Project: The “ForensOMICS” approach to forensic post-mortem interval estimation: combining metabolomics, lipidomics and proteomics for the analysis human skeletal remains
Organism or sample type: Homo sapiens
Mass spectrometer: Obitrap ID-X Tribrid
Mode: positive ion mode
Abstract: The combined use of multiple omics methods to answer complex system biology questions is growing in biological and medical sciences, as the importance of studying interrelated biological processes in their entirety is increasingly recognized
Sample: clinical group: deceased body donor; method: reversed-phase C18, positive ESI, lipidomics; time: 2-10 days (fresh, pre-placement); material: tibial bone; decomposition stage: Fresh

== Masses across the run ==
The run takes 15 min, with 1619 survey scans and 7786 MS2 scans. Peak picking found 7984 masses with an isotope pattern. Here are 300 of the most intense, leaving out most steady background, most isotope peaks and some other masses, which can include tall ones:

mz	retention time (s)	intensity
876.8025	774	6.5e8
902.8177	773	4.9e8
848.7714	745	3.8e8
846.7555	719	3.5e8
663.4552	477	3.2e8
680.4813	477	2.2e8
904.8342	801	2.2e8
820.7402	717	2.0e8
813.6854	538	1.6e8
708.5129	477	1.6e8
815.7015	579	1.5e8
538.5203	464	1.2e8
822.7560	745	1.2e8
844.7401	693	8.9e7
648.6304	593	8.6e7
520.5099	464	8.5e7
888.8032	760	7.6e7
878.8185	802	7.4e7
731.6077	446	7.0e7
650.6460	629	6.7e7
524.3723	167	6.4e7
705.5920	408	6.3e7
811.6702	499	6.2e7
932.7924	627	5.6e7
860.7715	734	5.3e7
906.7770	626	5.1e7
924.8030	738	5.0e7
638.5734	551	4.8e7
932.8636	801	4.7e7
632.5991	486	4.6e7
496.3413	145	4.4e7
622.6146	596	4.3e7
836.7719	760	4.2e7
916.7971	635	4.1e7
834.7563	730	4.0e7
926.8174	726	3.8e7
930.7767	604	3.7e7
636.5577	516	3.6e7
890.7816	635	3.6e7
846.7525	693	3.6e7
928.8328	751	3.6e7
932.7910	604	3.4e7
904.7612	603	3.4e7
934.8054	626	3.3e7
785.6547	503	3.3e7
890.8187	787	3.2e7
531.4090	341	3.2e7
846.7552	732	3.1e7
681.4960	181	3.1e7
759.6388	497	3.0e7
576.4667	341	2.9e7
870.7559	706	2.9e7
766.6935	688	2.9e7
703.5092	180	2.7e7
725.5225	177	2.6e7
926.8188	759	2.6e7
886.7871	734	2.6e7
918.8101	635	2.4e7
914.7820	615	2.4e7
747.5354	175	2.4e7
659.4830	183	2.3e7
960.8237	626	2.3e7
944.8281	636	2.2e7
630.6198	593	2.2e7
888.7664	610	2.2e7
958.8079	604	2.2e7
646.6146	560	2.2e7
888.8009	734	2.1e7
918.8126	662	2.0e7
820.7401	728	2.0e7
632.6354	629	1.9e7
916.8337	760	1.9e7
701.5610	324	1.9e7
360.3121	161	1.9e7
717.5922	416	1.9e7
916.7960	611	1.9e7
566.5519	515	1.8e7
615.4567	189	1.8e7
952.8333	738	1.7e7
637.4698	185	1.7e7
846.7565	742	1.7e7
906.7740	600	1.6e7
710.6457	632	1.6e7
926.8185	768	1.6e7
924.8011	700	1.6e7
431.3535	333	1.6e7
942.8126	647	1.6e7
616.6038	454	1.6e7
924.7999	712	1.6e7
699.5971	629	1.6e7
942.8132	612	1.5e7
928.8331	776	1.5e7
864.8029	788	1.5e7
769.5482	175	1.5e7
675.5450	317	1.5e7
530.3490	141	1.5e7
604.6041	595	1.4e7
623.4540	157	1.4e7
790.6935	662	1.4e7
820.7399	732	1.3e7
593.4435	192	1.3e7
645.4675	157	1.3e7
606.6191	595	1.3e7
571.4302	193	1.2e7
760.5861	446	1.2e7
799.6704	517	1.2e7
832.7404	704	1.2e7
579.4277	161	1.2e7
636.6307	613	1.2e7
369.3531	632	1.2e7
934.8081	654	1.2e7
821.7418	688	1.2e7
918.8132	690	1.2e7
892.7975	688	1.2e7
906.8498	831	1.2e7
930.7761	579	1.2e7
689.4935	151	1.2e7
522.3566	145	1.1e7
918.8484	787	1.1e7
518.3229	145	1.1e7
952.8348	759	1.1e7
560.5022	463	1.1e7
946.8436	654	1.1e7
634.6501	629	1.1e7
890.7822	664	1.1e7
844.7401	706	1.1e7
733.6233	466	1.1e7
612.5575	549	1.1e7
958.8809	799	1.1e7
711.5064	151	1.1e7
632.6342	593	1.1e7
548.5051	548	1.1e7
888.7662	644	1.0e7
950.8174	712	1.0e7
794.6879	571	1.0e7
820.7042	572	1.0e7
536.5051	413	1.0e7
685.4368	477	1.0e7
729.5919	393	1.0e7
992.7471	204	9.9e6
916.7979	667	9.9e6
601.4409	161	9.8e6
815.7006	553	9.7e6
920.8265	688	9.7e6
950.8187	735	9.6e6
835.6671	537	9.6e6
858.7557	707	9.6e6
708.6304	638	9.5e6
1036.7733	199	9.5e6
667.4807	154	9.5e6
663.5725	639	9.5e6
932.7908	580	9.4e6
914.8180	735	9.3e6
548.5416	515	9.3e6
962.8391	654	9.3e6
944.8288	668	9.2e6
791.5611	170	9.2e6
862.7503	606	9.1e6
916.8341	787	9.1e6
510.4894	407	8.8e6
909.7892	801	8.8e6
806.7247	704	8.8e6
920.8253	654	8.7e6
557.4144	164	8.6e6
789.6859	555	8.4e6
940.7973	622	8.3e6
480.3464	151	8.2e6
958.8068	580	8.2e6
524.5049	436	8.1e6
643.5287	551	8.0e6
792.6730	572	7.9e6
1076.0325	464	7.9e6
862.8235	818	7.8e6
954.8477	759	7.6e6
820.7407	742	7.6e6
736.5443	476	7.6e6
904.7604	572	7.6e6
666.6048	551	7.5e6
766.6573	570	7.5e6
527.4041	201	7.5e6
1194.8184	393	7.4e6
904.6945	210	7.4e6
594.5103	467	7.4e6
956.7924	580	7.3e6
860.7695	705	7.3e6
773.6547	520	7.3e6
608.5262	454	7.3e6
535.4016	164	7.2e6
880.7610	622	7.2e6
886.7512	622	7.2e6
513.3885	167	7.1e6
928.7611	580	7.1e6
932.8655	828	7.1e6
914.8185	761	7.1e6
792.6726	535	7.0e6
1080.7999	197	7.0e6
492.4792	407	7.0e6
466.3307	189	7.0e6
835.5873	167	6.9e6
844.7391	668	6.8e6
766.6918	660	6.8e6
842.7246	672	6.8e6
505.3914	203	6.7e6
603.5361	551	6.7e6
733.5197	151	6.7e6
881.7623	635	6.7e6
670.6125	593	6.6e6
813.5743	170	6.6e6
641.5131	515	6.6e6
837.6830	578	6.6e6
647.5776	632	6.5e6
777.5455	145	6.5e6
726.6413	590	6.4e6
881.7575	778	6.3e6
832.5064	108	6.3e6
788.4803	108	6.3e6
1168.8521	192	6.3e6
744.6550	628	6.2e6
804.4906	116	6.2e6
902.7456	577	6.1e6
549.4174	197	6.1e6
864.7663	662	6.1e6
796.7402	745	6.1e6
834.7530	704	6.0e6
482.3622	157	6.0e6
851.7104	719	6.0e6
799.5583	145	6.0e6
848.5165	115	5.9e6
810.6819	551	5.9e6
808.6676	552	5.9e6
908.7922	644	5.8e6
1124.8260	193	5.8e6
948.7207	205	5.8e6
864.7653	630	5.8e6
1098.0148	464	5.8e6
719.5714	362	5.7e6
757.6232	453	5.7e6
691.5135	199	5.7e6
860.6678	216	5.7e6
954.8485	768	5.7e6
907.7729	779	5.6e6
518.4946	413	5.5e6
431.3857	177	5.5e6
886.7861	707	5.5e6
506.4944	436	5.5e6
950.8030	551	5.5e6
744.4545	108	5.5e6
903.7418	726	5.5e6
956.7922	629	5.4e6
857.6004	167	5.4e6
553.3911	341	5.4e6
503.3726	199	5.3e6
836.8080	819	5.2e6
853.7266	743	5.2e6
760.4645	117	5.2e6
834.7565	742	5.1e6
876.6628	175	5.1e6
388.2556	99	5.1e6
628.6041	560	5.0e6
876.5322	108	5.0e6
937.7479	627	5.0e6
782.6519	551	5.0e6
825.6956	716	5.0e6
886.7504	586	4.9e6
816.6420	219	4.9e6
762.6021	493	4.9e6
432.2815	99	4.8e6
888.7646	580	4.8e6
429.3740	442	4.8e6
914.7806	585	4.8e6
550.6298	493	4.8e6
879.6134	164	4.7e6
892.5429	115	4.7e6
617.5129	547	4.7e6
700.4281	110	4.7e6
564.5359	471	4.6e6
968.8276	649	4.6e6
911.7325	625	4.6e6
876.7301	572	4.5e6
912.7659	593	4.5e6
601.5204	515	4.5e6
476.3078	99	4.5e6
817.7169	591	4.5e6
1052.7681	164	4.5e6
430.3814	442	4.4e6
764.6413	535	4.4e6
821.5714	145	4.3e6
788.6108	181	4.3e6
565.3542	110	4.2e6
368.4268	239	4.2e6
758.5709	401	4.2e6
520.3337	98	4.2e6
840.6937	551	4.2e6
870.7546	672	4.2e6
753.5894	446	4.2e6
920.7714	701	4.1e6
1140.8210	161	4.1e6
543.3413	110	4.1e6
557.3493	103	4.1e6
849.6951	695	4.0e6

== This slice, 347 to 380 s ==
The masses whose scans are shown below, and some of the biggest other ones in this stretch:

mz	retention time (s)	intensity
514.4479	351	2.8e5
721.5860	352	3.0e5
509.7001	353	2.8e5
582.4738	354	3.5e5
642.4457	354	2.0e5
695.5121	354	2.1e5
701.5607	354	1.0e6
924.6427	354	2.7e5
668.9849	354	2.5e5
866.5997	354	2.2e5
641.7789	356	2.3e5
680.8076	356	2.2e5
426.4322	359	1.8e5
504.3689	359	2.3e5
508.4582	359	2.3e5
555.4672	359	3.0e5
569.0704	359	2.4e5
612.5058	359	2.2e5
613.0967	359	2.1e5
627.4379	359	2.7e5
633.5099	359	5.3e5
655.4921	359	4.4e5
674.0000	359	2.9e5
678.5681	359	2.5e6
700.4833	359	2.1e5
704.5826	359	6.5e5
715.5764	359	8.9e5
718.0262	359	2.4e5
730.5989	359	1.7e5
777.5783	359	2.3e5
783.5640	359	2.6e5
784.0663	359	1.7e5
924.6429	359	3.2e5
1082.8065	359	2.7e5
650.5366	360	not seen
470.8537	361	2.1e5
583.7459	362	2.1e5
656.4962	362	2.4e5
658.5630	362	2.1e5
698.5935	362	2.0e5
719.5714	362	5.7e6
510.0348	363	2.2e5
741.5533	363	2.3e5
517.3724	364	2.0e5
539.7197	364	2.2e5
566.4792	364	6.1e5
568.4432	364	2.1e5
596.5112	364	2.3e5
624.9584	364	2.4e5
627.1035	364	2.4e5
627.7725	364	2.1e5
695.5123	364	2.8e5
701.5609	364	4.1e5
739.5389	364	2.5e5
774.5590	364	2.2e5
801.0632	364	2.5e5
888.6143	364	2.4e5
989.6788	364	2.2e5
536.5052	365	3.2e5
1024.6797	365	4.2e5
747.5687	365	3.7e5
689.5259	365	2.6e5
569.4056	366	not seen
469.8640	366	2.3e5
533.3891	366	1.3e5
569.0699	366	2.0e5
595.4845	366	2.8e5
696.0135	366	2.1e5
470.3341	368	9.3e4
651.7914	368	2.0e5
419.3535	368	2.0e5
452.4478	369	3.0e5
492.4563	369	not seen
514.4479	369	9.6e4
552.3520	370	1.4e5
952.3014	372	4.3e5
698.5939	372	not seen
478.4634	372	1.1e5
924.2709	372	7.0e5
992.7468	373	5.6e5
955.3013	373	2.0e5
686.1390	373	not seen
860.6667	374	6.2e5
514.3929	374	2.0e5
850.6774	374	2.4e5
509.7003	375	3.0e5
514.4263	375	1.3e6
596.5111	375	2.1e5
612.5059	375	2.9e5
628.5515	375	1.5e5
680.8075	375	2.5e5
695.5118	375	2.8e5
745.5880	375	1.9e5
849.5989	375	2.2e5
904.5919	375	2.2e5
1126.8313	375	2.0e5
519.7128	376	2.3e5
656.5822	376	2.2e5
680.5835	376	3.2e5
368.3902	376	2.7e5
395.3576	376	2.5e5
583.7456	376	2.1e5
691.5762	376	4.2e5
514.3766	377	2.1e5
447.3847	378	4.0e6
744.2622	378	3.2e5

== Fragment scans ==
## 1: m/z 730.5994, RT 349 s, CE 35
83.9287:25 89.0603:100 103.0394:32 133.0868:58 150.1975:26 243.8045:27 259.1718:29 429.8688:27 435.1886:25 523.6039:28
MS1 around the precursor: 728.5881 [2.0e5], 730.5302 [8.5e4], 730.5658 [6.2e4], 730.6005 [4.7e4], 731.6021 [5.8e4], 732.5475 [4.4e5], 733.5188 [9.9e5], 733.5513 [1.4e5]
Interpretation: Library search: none. Formula: undetermined. Low-mass fragments fit 103.0394 C4H7O3+, 89.0603 C4H9O2+. Possible markers: 89.0603 (polyethylene glycol unit). The spectrum may be mixed.

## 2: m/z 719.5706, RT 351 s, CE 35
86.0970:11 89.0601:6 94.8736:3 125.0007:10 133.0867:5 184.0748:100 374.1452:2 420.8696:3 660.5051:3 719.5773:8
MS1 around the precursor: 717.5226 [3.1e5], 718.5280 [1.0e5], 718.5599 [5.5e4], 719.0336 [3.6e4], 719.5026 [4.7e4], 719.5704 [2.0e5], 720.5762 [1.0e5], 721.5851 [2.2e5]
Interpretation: Likely formula C39H79N2O7P ([M+H]+, ion C39H80N2O7P+). A better scan would help confirm this.

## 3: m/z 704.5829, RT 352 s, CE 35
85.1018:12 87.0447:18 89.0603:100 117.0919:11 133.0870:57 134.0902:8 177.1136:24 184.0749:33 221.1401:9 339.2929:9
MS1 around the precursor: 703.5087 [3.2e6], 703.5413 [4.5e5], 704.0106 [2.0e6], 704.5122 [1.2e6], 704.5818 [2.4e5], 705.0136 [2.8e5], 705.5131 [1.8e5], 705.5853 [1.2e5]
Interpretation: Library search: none. Formula: undetermined. Low-mass fragments fit 89.0603 C4H9O2+, 87.0447 C4H7O2+, 85.1018 C6H13+. Possible markers: 89.0603 (polyethylene glycol unit). The spectrum may be mixed.

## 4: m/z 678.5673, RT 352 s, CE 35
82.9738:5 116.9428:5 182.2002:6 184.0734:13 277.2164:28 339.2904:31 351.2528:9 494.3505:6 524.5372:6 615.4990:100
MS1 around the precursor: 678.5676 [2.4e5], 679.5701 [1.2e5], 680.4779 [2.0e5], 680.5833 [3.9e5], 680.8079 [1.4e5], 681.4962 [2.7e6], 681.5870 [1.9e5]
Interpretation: Best ion formula, uncertain: C41H76NO6+.

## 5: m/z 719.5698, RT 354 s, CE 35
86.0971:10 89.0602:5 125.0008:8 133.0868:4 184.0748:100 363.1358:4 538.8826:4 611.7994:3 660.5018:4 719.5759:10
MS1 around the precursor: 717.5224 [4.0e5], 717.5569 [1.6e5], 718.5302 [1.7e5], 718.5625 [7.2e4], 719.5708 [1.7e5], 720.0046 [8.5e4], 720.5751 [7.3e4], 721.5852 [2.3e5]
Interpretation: Likely formula C39H79N2O7P ([M+H]+, ion C39H80N2O7P+). A better scan would help confirm this.

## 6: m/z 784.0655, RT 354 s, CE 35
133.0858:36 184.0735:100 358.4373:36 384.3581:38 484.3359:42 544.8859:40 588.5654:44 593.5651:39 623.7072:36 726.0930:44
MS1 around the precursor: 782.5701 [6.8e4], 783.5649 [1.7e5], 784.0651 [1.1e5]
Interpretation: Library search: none. Formula: undetermined. The spectrum may be mixed.

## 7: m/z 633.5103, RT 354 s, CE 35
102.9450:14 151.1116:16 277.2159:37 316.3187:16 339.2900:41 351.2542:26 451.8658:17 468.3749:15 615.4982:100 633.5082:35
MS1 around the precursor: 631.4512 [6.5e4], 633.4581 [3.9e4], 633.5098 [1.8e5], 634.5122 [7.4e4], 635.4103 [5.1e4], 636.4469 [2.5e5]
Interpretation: Peaks explained: 615.4982 C39H67O5+, 339.2900 C21H39O3+. Best ion formula, uncertain: C39H69O6+.

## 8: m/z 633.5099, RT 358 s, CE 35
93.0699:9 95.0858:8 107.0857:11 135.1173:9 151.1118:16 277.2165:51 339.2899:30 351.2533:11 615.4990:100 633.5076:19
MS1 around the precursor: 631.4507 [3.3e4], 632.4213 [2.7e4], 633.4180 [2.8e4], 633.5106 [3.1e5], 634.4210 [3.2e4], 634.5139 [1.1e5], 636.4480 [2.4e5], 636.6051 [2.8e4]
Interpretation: Best ion formula, uncertain: C39H69O6+.

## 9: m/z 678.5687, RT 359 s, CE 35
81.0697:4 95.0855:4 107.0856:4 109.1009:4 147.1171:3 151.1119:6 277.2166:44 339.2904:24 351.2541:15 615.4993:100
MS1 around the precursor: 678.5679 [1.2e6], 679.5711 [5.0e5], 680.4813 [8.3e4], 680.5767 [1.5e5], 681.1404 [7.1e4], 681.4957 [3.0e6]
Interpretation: Likely formula C41H72O6 ([M+NH4]+, ion C41H76NO6+). Likely class: Glycerolipids.

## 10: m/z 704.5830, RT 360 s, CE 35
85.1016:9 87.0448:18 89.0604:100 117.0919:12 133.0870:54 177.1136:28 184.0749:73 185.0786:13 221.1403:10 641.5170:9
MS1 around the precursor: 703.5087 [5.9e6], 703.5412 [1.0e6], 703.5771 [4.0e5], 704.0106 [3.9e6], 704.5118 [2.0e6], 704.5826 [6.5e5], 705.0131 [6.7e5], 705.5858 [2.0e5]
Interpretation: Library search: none. Formula: undetermined. Low-mass fragments fit 89.0604 C4H9O2+, 85.1016 C6H13+. Possible markers: 89.0604 (polyethylene glycol unit). The spectrum may be mixed.

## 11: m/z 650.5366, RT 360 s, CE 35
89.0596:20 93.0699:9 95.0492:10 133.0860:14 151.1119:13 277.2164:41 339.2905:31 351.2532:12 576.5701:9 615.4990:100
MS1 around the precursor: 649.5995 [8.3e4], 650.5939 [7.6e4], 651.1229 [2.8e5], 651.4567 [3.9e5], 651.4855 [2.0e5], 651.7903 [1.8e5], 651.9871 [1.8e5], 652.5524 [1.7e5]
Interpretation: Best ion formula, uncertain: C39H72NO6+.

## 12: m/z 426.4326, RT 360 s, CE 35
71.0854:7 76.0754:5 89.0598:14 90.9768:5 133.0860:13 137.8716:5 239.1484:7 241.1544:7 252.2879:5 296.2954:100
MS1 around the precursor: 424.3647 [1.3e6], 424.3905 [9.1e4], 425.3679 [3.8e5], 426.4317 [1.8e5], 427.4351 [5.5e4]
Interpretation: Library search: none. Formula: undetermined. Low-mass fragments fit 89.0598 C4H9O2+, 76.0754 C3H10NO+, 71.0854 C5H11+.

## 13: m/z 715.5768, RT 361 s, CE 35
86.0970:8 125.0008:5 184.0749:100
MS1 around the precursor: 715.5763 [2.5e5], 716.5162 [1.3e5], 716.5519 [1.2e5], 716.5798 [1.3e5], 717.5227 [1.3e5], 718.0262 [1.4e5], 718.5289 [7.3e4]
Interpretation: Lipid: SM 35:2;O2 (C40H79N2O6P, [M+H]+). Only the total of carbons and double bonds is known.

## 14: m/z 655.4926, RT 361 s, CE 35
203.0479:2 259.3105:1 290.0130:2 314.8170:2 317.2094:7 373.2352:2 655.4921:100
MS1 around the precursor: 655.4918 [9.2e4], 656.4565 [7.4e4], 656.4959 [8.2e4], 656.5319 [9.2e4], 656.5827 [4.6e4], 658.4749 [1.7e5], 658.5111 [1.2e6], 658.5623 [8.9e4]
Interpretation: Best ion formula, uncertain: C39H68NaO6+.

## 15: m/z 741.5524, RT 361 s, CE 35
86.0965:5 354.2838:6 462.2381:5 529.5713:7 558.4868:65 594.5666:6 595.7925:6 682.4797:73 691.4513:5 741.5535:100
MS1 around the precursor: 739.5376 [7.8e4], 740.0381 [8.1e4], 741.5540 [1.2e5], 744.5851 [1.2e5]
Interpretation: Elutes with scan 2, and together they fit one molecule, C39H79N2O7P, as [M+H]+ there and [M+Na]+ here. The ion is then C39H79N2NaO7P+.

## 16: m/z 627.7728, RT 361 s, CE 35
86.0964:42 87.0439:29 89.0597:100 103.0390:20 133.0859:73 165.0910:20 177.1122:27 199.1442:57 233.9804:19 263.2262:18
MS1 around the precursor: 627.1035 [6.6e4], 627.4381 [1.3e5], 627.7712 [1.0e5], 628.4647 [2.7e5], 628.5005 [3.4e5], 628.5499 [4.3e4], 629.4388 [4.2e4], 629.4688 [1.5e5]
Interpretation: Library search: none. Formula: undetermined. Low-mass fragments fit 103.0390 C4H7O3+, 89.0597 C4H9O2+, 87.0439 C4H7O2+, 86.0964 C5H12N+. Possible markers: 89.0597 (polyethylene glycol unit), 86.0964 (leucine or isoleucine immonium). The spectrum may be mixed.

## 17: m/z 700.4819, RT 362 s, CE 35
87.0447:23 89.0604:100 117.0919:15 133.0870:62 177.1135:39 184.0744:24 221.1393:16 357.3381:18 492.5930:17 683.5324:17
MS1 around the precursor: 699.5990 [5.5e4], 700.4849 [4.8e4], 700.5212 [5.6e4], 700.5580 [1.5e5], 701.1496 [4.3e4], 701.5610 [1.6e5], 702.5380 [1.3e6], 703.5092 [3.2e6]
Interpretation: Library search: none. Formula: undetermined. Low-mass fragments fit 89.0604 C4H9O2+, 87.0447 C4H7O2+. Possible markers: 89.0604 (polyethylene glycol unit). The spectrum may be mixed.

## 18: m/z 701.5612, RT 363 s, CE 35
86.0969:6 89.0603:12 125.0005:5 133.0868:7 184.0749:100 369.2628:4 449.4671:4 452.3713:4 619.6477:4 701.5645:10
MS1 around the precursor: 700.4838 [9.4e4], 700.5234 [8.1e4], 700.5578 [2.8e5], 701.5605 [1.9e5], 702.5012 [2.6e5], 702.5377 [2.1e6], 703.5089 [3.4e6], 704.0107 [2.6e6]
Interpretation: Peaks explained: 184.0749 C12H10NO+, 125.0005 C2H6O4P+, 86.0969 C5H12N+. [M+H]+ of SM 34:2;O2, C39H77N2O6P (rule-based lipid annotation).

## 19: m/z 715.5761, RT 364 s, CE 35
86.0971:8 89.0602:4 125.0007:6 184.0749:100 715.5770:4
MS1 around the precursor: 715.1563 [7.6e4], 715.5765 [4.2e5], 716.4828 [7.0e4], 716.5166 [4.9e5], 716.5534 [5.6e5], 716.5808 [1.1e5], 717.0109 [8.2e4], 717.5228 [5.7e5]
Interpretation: Fragments: 184.0749 C12H10NO+, 125.0007 C2H6O4P+, 86.0971 C5H12N+. sphingomyelin; SM 35:2;O2; C40H79N2O6P; [M+H]+. Sum composition; the individual chains are not resolved.

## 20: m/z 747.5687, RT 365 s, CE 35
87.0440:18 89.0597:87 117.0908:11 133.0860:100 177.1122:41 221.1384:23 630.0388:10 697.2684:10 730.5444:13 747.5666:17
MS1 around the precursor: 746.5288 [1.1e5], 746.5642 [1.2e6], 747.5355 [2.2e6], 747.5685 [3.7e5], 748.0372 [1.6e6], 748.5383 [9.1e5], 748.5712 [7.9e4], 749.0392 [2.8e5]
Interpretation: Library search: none. Formula: undetermined. Low-mass fragments fit 117.0908 C6H13O2+, 89.0597 C4H9O2+, 87.0440 C4H7O2+. Possible markers: 89.0597 (polyethylene glycol unit). The spectrum may be mixed.

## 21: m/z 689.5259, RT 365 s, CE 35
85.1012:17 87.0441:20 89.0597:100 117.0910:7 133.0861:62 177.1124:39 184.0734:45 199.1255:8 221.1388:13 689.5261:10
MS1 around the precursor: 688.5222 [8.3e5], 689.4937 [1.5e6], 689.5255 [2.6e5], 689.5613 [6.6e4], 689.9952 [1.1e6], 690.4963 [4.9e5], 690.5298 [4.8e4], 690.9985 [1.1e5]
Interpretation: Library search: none. Formula: undetermined. Low-mass fragments fit 117.0910 C6H13O2+, 89.0597 C4H9O2+, 87.0441 C4H7O2+, 85.1012 C6H13+. Possible markers: 89.0597 (polyethylene glycol unit). The spectrum may be mixed.

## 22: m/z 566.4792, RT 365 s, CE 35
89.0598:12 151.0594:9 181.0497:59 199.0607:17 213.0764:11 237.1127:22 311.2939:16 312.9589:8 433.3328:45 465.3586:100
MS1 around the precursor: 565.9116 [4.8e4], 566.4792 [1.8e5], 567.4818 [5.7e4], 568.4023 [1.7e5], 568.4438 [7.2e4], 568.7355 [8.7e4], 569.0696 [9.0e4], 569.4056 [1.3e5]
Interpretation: Likely formula C34H60O5 ([M+NH4]+, ion C34H64NO5+).

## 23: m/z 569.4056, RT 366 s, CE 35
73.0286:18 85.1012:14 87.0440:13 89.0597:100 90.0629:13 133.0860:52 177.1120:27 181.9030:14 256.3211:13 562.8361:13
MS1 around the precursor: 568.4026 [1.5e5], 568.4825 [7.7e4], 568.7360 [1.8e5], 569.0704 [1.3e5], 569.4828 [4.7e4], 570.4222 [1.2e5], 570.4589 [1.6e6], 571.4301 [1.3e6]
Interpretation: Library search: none. Formula: undetermined. Low-mass fragments fit 89.0597 C4H9O2+, 87.0440 C4H7O2+, 85.1012 C6H13+, 73.0286 C3H5O2+. Possible markers: 89.0597 (polyethylene glycol unit).

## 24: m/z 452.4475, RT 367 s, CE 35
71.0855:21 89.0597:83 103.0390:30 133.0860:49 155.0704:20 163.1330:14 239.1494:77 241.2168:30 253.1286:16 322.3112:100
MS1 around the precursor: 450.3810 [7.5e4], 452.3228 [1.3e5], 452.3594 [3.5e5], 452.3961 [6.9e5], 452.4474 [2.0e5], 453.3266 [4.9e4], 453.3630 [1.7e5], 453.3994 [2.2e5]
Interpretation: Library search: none. Formula: undetermined. Low-mass fragments fit 163.1330 C8H19O3+, 155.0704 C8H11O3+, 103.0390 C4H7O3+, 89.0597 C4H9O2+, 71.0855 C5H11+. Possible markers: 89.0597 (polyethylene glycol unit). The spectrum may be mixed.

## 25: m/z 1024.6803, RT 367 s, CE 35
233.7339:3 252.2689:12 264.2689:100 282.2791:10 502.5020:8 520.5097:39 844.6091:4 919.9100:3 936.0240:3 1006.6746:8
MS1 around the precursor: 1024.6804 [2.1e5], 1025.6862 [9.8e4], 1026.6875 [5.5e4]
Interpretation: Best ion formula, uncertain: C52H98NO18+. This spectrum alone may not be enough to confirm it.

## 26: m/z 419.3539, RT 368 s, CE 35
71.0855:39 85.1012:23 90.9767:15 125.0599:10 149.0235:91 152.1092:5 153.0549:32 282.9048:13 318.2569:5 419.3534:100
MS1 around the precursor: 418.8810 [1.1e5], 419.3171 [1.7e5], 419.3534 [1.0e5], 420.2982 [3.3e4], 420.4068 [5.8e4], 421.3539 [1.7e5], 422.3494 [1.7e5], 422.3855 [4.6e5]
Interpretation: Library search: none. Formula: undetermined. Low-mass fragments fit 153.0549 C8H9O3+, 125.0599 C7H9O2+, 85.1012 C6H13+, 71.0855 C5H11+. The spectrum may be mixed.

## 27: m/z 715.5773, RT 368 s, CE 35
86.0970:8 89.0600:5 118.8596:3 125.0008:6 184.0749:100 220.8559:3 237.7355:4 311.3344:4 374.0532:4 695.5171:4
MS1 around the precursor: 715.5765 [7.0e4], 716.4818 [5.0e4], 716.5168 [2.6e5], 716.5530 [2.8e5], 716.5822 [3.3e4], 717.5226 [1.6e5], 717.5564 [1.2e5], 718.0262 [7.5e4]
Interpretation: Peaks explained: 184.0749 C12H10NO+, 125.0008 C2H6O4P+, 86.0970 C5H12N+. Level 3: SM 35:2;O2 | C40H79N2O6P | [M+H]+.

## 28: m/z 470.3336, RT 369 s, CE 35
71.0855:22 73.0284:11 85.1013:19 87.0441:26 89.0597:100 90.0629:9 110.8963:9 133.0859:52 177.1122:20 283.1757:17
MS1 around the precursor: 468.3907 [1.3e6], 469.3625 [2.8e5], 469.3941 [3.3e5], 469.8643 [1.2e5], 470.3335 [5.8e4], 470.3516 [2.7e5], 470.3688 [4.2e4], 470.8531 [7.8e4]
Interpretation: Best ion formula, uncertain: C22H48NO9+. The spectrum may be mixed.
Chance of each structure for C22H44O9 [M+NH4]+: CCCCCCOCCOCCOCCOCCOCCOCCOCCOC(C)=O (0.13) | CCCCCCOCCOCCOCCOCCOCCOCCOCCC(=O)OC (0.07) | none of these (0.80)

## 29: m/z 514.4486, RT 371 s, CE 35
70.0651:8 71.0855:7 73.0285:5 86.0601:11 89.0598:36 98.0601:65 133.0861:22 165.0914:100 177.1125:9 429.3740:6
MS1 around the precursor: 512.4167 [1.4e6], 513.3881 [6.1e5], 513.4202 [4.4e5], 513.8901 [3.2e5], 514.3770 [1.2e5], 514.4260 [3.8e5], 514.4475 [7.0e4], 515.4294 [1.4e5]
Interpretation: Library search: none. Formula: undetermined. Low-mass fragments fit 165.0914 C10H13O2+, 98.0601 C5H8NO+, 89.0598 C4H9O2+, 86.0601 C4H8NO+, 70.0651 C4H8N+. Possible markers: 89.0598 (polyethylene glycol unit). The spectrum may be mixed.

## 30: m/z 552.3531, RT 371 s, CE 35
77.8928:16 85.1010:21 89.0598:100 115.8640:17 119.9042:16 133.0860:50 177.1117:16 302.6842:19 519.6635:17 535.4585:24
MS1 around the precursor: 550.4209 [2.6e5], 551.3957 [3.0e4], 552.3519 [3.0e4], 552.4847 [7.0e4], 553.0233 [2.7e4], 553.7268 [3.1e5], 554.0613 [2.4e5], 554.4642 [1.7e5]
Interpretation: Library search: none. Ranked ion formulas (unconfirmed): C30H50NO8+ 0.17. Low-mass fragments fit 89.0598 C4H9O2+, 85.1010 C6H13+. Possible markers: 89.0598 (polyethylene glycol unit). The spectrum may be mixed.

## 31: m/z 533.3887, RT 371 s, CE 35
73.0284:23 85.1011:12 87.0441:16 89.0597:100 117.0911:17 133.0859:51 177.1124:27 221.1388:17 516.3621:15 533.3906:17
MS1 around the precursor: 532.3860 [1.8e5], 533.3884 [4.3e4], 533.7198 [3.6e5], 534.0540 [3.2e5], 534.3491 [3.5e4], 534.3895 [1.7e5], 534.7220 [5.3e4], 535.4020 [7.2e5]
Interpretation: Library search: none. Formula: undetermined. Low-mass fragments fit 117.0911 C6H13O2+, 89.0597 C4H9O2+, 87.0441 C4H7O2+, 85.1011 C6H13+, 73.0284 C3H5O2+. Possible markers: 89.0597 (polyethylene glycol unit). The spectrum may be mixed.

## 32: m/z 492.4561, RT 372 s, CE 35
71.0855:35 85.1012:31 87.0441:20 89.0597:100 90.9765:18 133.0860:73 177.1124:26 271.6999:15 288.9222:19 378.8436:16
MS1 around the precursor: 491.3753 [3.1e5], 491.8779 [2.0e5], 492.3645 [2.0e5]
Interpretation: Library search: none. Formula: undetermined. Low-mass fragments fit 89.0597 C4H9O2+, 87.0441 C4H7O2+, 85.1012 C6H13+, 71.0855 C5H11+. Possible markers: 89.0597 (polyethylene glycol unit).

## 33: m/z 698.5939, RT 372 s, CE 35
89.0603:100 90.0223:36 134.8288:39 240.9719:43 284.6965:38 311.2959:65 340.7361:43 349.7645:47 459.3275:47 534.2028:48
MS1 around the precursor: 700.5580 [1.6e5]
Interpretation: Best ion formula, uncertain: C41H80NO7+. Much of the strong signal is not assigned to this ion.

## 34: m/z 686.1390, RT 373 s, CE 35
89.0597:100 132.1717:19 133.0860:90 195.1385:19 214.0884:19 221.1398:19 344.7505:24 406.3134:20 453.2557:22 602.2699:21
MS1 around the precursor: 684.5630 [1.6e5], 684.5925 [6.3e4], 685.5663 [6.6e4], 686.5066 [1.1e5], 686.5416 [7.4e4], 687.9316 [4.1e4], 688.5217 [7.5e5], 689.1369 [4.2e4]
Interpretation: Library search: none. Formula: undetermined. Low-mass fragments fit 89.0597 C4H9O2+. Possible markers: 89.0597 (polyethylene glycol unit).

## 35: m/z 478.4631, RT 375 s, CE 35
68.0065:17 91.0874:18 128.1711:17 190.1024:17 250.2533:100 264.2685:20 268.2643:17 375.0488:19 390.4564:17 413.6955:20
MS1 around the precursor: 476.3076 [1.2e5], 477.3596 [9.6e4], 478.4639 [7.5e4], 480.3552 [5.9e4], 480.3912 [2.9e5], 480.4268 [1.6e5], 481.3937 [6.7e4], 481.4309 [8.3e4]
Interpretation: A weak lead: Cer 31:1;O2, C31H61NO3, [M+H-H2O]+. Much of the strong signal is not assigned to this ion.

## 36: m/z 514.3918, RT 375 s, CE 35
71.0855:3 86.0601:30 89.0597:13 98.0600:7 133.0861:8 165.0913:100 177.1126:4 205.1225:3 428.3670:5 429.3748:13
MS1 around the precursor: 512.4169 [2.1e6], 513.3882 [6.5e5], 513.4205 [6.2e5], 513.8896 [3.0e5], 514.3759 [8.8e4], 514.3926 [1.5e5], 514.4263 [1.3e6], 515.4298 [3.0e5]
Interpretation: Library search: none. Ranked ion formulas (unconfirmed): C32H52NO4+ 0.16; C29H56NO4S+ 0.12. Low-mass fragments fit 165.0913 C10H13O2+, 98.0600 C5H8NO+, 89.0597 C4H9O2+, 86.0601 C4H8NO+. The spectrum may be mixed.

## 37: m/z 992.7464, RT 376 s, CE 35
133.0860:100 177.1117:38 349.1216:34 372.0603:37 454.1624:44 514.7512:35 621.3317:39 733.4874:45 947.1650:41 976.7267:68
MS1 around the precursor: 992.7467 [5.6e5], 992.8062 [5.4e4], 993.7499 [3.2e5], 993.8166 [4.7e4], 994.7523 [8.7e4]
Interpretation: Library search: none. Formula: undetermined.

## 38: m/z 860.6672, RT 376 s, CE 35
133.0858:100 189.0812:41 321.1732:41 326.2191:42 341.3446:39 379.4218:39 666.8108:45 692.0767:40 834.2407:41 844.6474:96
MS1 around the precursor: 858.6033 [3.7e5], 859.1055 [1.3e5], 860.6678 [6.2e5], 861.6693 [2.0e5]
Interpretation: Best ion formula, uncertain: C44H94NO14+. A better scan would help confirm this.

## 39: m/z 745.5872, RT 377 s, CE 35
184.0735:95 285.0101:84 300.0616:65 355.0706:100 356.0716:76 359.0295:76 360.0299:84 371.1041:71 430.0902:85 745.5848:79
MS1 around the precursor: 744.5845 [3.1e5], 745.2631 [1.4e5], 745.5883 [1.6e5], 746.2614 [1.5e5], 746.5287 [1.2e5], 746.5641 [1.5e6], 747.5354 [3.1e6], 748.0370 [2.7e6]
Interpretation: Best ion formula, uncertain: C41H82N2O7P+. The spectrum may be mixed.

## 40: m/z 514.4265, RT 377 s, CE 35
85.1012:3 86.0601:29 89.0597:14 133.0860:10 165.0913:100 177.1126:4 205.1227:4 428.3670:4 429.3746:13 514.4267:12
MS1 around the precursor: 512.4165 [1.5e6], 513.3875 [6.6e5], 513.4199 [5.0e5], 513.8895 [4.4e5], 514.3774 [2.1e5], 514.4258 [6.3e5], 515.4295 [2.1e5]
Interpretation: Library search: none. Formula: undetermined. Low-mass fragments fit 165.0913 C10H13O2+, 89.0597 C4H9O2+, 86.0601 C4H8NO+. The spectrum may be mixed.

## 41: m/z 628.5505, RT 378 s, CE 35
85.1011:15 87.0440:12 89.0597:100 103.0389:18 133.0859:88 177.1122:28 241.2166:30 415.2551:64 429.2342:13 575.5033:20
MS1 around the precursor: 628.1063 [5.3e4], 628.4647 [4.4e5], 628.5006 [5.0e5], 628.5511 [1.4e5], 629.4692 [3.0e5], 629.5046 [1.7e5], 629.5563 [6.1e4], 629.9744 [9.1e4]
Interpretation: Best ion formula, uncertain: C37H74NO6+. The spectrum may be mixed.

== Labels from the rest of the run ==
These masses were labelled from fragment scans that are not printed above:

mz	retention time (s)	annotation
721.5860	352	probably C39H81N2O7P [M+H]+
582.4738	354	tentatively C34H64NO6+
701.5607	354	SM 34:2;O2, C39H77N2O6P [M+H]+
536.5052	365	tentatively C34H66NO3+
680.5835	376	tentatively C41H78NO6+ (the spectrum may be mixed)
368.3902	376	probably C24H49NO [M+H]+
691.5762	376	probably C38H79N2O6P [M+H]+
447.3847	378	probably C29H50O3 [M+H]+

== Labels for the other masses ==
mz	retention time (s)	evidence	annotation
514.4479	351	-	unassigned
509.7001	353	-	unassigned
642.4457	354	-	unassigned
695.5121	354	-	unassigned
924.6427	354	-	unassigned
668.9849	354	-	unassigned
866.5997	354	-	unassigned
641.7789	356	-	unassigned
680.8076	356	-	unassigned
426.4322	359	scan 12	unassigned
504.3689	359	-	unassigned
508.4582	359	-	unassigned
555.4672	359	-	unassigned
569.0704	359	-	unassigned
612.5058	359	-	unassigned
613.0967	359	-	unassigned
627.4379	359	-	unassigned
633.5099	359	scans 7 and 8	tentatively C39H69O6+
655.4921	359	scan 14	tentatively C39H68NaO6+
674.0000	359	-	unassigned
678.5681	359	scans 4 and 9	probably C41H72O6 [M+NH4]+
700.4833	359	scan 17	unassigned
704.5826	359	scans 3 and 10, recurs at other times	unassigned (perhaps background, or a peak's tail)
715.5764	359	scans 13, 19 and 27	SM 35:2;O2, C40H79N2O6P [M+H]+
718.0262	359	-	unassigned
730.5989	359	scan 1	unassigned
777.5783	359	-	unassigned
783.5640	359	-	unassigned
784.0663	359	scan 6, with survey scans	probably an isotope peak of 783.5640
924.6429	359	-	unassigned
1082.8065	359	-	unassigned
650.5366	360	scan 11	tentatively C39H72NO6+ (not in the survey scan, so doubtful)
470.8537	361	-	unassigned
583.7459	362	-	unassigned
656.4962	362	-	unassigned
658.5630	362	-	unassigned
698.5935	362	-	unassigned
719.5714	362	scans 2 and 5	probably C39H79N2O7P [M+H]+
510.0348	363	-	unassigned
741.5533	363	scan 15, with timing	probably [M+Na]+ of the molecule that gives 719.5714 (C39H79N2O7P)
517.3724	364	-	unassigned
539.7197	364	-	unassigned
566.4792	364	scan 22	probably C34H60O5 [M+NH4]+
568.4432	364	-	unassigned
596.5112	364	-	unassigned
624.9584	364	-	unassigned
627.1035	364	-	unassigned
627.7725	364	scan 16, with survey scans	probably an isotope peak of 627.4379
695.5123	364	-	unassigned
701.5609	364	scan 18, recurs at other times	SM 34:2;O2, C39H77N2O6P [M+H]+ (perhaps background, or a peak's tail)
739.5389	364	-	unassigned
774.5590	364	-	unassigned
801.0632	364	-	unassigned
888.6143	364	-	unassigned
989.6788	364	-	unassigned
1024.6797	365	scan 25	tentatively C52H98NO18+
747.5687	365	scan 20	unassigned
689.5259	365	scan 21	unassigned
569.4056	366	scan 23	unassigned
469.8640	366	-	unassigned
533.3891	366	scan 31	unassigned
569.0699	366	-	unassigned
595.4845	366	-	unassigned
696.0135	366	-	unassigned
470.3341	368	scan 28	tentatively C22H48NO9+ (the spectrum may be mixed)
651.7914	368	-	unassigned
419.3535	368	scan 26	unassigned
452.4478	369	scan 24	unassigned
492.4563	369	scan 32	unassigned
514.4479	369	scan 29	unassigned
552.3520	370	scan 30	unassigned
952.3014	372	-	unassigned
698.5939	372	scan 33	tentatively C41H80NO7+ (the spectrum may be mixed) (not in the survey scan, so doubtful)
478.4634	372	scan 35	tentatively Cer 31:1;O2, C31H61NO3 [M+H-H2O]+ (the spectrum may be mixed)
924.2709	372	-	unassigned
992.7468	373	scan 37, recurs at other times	unassigned (perhaps background, or a peak's tail)
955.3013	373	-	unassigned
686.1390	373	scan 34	unassigned
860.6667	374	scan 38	tentatively C44H94NO14+
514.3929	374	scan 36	unassigned
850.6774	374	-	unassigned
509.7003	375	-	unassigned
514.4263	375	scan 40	unassigned
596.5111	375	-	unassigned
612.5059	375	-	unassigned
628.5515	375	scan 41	tentatively C37H74NO6+ (the spectrum may be mixed)
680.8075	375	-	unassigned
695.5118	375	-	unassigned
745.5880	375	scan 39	tentatively C41H82N2O7P+ (the spectrum may be mixed)
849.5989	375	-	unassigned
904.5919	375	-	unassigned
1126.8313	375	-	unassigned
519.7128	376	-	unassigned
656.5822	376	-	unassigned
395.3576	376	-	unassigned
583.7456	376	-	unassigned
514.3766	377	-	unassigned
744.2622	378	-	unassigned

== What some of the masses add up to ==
- At 362 s, 2 masses probably come from one molecule, C39H79N2O7P: 719.5714 [M+H]+ and 741.5533 [M+Na]+.